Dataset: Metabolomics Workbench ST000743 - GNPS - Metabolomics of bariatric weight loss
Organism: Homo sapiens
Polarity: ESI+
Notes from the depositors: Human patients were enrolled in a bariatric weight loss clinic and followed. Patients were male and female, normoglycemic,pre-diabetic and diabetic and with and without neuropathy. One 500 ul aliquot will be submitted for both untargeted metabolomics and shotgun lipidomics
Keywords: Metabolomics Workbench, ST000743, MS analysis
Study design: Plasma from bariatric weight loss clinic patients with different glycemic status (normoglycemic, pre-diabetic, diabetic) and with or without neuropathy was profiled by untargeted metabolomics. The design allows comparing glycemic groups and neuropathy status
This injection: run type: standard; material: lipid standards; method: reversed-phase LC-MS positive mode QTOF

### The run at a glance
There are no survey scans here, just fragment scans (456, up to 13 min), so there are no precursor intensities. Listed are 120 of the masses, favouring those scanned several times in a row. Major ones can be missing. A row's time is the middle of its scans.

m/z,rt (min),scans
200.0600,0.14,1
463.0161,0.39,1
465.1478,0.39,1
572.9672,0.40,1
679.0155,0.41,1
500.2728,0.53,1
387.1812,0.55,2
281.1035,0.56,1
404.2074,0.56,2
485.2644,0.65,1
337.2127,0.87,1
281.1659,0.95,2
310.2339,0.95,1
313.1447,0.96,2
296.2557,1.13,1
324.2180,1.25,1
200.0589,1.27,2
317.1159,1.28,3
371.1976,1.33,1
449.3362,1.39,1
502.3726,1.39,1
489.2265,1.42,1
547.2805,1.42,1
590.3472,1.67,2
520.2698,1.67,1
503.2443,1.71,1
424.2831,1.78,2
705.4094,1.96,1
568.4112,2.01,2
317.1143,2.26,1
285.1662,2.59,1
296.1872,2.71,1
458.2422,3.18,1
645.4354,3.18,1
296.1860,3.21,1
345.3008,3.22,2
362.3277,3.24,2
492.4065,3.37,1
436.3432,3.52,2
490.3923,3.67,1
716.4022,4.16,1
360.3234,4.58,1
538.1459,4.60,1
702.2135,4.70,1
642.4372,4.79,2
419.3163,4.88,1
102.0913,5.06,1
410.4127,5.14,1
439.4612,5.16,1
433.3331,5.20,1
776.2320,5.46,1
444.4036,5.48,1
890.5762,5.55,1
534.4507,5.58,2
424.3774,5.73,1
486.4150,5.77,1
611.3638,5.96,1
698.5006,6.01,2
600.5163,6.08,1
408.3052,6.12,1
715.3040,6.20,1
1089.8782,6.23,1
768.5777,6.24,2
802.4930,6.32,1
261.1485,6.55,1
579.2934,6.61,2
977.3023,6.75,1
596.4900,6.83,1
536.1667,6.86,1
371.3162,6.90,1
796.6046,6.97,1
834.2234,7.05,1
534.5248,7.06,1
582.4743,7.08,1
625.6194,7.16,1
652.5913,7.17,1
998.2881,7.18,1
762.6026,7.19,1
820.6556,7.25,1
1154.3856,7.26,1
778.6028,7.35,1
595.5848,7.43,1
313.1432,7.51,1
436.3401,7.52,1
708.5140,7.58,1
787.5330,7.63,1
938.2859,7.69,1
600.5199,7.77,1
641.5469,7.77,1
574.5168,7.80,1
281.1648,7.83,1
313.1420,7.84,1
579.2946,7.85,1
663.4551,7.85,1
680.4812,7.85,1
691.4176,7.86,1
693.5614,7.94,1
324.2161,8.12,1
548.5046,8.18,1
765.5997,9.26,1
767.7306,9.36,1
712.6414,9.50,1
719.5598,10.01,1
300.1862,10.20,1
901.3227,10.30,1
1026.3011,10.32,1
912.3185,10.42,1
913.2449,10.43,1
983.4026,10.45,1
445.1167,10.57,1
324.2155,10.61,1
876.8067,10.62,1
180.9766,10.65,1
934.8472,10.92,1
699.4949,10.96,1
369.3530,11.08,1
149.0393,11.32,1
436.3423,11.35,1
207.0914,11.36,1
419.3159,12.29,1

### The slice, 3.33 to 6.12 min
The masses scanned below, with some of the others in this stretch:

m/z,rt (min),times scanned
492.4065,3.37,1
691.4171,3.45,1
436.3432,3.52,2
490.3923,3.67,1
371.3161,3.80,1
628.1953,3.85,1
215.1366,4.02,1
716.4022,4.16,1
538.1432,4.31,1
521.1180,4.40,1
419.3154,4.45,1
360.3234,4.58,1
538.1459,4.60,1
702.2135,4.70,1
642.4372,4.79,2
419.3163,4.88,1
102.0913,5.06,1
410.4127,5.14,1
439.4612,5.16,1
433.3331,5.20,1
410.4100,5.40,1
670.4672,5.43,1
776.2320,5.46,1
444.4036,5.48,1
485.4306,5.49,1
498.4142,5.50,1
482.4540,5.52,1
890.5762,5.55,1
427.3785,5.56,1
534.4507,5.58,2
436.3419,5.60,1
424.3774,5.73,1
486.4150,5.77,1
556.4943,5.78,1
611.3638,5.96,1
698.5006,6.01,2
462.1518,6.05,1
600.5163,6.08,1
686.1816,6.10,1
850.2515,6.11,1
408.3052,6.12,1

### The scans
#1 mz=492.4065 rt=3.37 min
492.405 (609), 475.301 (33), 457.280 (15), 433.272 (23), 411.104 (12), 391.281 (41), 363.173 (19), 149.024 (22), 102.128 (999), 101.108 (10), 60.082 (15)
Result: Tentative composition C30H54NO4+.
Annotated peaks:
- 391.281 C24H39O4+
- 492.405 C30H54NO4+ precursor

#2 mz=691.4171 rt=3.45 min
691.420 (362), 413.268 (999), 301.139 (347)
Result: Tentative composition C40H60NaO8+. This scan alone may not settle the call.
Annotated peaks:
- 301.139 C16H22NaO4+
- 691.420 C40H60NaO8+ precursor

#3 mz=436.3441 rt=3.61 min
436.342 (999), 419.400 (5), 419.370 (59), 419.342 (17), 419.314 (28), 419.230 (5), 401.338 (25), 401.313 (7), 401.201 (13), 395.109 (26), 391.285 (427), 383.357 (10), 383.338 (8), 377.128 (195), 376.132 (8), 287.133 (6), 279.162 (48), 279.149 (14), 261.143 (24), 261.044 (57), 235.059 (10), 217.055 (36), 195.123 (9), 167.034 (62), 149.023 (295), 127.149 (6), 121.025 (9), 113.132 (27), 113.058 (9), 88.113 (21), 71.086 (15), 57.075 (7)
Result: Precursor loses C2H7N to 391.285. Low-mass fragments fit 113.132 C8H17+, 88.113 C5H14N+. Formula: undetermined. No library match.

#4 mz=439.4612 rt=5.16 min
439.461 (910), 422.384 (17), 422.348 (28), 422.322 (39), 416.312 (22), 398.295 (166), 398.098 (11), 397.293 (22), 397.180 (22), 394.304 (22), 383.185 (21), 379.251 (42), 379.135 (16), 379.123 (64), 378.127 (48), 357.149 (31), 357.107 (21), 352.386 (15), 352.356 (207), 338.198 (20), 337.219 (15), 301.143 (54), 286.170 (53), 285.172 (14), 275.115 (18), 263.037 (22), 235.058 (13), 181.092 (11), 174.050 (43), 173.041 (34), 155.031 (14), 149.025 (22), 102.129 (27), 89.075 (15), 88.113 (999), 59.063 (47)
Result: Low-mass fragments fit 88.113 C5H14N+. Ranked ion formulas (unconfirmed): C28H59N2O+, score 0.08. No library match.

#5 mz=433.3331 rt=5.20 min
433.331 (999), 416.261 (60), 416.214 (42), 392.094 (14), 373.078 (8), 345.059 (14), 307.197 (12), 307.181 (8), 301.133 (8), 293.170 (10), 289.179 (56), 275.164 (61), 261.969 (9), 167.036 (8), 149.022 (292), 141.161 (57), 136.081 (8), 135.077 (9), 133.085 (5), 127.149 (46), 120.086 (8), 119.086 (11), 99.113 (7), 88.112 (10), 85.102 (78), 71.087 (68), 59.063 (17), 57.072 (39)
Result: Low-mass fragments fit 85.102 C6H13+. Ranked ion formulas (unconfirmed): C27H45O4+, score 0.23. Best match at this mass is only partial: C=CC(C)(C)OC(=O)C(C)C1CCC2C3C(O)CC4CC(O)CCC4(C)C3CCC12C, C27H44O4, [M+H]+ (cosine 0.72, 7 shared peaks).

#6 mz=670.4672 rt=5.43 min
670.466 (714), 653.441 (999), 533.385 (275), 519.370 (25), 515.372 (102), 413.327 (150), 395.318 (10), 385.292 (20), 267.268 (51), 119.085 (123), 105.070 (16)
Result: Ion C40H64NO7+, likely [M+NH4]+ of C40H60O7; structure open.
Annotated peaks:
- 119.085 C9H11+
- 267.268 C18H35O+
- 413.327 C24H45O5+
- 515.372 C32H51O5+
- 533.385 C32H53O6+
- 653.441 C40H61O7+ (NH3 lost)
- 670.466 C40H64NO7+ precursor

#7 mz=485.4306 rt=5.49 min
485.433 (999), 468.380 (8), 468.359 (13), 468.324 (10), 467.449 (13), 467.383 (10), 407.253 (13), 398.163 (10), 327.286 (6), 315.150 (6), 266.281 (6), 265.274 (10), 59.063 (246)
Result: Tentative composition C28H57N2O4+. This ion alone may not settle the call.

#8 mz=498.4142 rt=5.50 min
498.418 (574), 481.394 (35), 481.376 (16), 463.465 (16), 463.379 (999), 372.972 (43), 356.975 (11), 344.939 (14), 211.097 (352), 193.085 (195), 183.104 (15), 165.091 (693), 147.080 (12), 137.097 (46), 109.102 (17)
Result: Ion C29H56NO5+, likely [M+NH4]+ of C29H52O5; structure open.
Annotated peaks:
- 137.097 C9H13O+
- 165.091 C10H13O2+
- 193.085 C11H13O3+
- 211.097 C11H15O4+
- 463.379 C29H51O4+ (H2O + NH3 lost)
- 498.418 C29H56NO5+ precursor

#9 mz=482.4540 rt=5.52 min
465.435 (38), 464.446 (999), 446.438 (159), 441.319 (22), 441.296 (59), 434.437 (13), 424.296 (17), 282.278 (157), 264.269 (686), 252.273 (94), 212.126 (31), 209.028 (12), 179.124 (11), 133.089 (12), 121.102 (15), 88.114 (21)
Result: Tentatively the lipid Cer 30:1;O2 (C30H59NO3, [M+H]+).
Annotated peaks:
- 264.269 C18H34N+
- 282.278 C18H36NO+
- 446.438 C30H56NO+ (2 H2O lost)
- 464.446 C30H58NO2+ (H2O lost)

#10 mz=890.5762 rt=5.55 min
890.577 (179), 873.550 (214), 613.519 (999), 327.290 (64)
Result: Ion C46H85NO13P+, likely [M+NH4]+ of C46H81O13P; structure open. Class: Glycerophospholipids.
Annotated peaks:
- 327.290 C20H39O3+
- 613.519 C40H69O4+
- 873.550 C46H82O13P+ (NH3 lost)
- 890.577 C46H85NO13P+ precursor

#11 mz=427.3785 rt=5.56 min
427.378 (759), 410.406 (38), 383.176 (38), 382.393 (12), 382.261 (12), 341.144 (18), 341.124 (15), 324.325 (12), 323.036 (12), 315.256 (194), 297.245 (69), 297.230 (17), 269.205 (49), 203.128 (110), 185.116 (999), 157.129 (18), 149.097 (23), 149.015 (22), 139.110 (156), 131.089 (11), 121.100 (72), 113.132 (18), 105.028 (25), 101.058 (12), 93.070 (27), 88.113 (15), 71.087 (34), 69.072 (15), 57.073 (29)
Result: Ion C26H51O4+, likely [M+H]+ of C26H50O4; structure open. Class: Fatty Acyls. This scan alone may not settle the call.
Annotated peaks:
- 121.100 C9H13+
- 185.116 C10H17O3+
- 203.128 C10H19O4+
- 427.378 C26H51O4+ precursor

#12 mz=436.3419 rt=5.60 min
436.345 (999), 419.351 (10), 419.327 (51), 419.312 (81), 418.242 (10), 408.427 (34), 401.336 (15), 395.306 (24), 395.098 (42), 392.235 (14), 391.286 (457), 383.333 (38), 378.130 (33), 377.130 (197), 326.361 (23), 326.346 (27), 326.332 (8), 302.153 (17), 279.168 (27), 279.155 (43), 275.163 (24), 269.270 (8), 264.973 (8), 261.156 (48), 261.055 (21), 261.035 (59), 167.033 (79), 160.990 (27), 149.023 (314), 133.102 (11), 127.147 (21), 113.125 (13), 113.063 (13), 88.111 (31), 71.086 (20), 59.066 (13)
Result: Tentative composition C26H46NO4+. This spectrum alone may not be enough to confirm it.
Annotated peaks:
- 71.086 C5H11+
- 88.111 C5H14N+
- 149.023 C8H5O3+
- 167.033 C8H7O4+
- 391.286 C24H39O4+ (C2H7N lost)
- 436.345 C26H46NO4+ precursor

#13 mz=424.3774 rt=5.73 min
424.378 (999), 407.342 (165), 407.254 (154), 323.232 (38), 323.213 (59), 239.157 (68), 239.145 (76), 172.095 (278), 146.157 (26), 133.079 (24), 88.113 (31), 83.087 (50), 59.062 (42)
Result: Low-mass fragments fit 88.113 C5H14N+, 83.087 C6H11+. Formula: undetermined. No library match.

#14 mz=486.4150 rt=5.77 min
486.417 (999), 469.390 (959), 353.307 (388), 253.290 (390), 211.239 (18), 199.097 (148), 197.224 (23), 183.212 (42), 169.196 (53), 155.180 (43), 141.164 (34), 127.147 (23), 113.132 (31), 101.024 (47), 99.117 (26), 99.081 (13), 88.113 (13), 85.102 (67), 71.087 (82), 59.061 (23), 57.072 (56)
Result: Ion C28H56NO5+, likely [M+NH4]+ of C28H52O5; structure open.
Annotated peaks:
- 85.102 C6H13+
- 101.024 C4H5O3+
- 155.180 C11H23+
- 169.196 C12H25+
- 199.097 C10H15O4+
- 253.290 C18H37+
- 353.307 C22H41O3+
- 469.390 C28H53O5+ (NH3 lost)
- 486.417 C28H56NO5+ precursor

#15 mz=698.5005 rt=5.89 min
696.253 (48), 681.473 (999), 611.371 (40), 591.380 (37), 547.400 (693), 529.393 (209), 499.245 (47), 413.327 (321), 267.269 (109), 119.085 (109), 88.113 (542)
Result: Tentative composition C42H68NO7+.
Annotated peaks:
- 119.085 C9H11+
- 267.269 C18H35O+
- 413.327 C24H45O5+
- 547.400 C33H55O6+
- 681.473 C42H65O7+ (NH3 lost)

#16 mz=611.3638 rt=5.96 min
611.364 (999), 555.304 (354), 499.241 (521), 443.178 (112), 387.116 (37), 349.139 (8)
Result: Tentative composition C40H52O3P+. Class: Benzene and substituted derivatives.
Annotated peaks:
- 387.116 C24H20O3P+
- 443.178 C28H28O3P+
- 499.241 C32H36O3P+
- 555.304 C36H44O3P+ (C4H8 lost)
- 611.364 C40H52O3P+ precursor
Candidates for C40H51O3P [M+H]+, with the chance of each:
- CC(C)(C)c1ccc(OP(Oc2ccc(-c3ccccc3)cc2)Oc2ccc(C(C)(C)C)cc2C(C)(C)C)c(C(C)(C)C)c1 (in silico) 10%
- none of these 90%

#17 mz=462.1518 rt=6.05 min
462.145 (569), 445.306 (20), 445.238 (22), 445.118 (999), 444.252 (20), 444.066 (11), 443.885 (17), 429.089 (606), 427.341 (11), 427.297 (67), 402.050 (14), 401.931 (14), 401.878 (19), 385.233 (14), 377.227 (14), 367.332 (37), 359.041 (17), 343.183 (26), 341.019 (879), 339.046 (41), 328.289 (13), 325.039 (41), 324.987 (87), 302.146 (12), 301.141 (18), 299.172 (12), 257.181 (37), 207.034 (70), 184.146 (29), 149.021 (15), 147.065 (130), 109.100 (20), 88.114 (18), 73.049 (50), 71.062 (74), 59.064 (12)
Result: Reads as siloxane background ion.

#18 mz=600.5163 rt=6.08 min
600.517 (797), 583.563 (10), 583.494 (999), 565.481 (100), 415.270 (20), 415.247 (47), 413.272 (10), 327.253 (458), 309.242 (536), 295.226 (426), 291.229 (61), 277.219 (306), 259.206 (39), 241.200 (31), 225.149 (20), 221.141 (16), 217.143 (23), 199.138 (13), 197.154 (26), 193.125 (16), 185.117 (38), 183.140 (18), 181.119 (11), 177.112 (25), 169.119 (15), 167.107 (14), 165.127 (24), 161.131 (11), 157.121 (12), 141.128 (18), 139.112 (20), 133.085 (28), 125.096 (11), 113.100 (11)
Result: Ion C35H70NO6+, likely [M+NH4]+ of C35H66O6; structure open.
Annotated peaks:
- 295.226 C18H31O3+
- 309.242 C19H33O3+
- 327.253 C19H35O4+
- 565.481 C35H65O5+ (H2O + NH3 lost)
- 583.494 C35H67O6+ (NH3 lost)
- 600.517 C35H70NO6+ precursor

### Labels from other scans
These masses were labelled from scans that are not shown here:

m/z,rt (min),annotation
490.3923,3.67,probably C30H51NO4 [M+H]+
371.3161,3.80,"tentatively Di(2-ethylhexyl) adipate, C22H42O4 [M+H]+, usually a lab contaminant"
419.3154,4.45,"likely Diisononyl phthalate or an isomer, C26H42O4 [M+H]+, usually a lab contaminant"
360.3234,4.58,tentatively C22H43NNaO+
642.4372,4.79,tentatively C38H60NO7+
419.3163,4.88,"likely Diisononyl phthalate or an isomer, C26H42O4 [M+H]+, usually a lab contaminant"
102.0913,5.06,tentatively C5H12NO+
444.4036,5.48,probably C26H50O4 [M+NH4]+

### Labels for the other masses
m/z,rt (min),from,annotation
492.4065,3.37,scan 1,tentatively C30H54NO4+
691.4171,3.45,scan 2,tentatively C40H60NaO8+
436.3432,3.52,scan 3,unlabelled
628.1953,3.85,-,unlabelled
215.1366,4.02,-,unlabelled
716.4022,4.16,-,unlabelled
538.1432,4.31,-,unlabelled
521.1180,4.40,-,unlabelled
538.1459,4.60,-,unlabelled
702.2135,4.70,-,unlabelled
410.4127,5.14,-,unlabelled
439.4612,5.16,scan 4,unlabelled
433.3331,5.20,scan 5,unlabelled
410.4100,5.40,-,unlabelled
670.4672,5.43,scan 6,probably C40H60O7 [M+NH4]+
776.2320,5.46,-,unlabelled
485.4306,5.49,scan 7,tentatively C28H57N2O4+
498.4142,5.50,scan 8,probably C29H52O5 [M+NH4]+
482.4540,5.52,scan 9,"tentatively Cer 30:1;O2, C30H59NO3 [M+H]+"
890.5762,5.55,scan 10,probably C46H81O13P [M+NH4]+
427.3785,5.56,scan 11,probably C26H50O4 [M+H]+
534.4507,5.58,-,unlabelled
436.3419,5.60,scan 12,tentatively C26H46NO4+
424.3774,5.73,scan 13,unlabelled
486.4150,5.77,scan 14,probably C28H52O5 [M+NH4]+
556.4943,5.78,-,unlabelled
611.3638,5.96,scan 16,tentatively C40H52O3P+
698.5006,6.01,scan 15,tentatively C42H68NO7+
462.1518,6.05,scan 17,probably a siloxane background ion
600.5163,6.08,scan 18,probably C35H66O6 [M+NH4]+
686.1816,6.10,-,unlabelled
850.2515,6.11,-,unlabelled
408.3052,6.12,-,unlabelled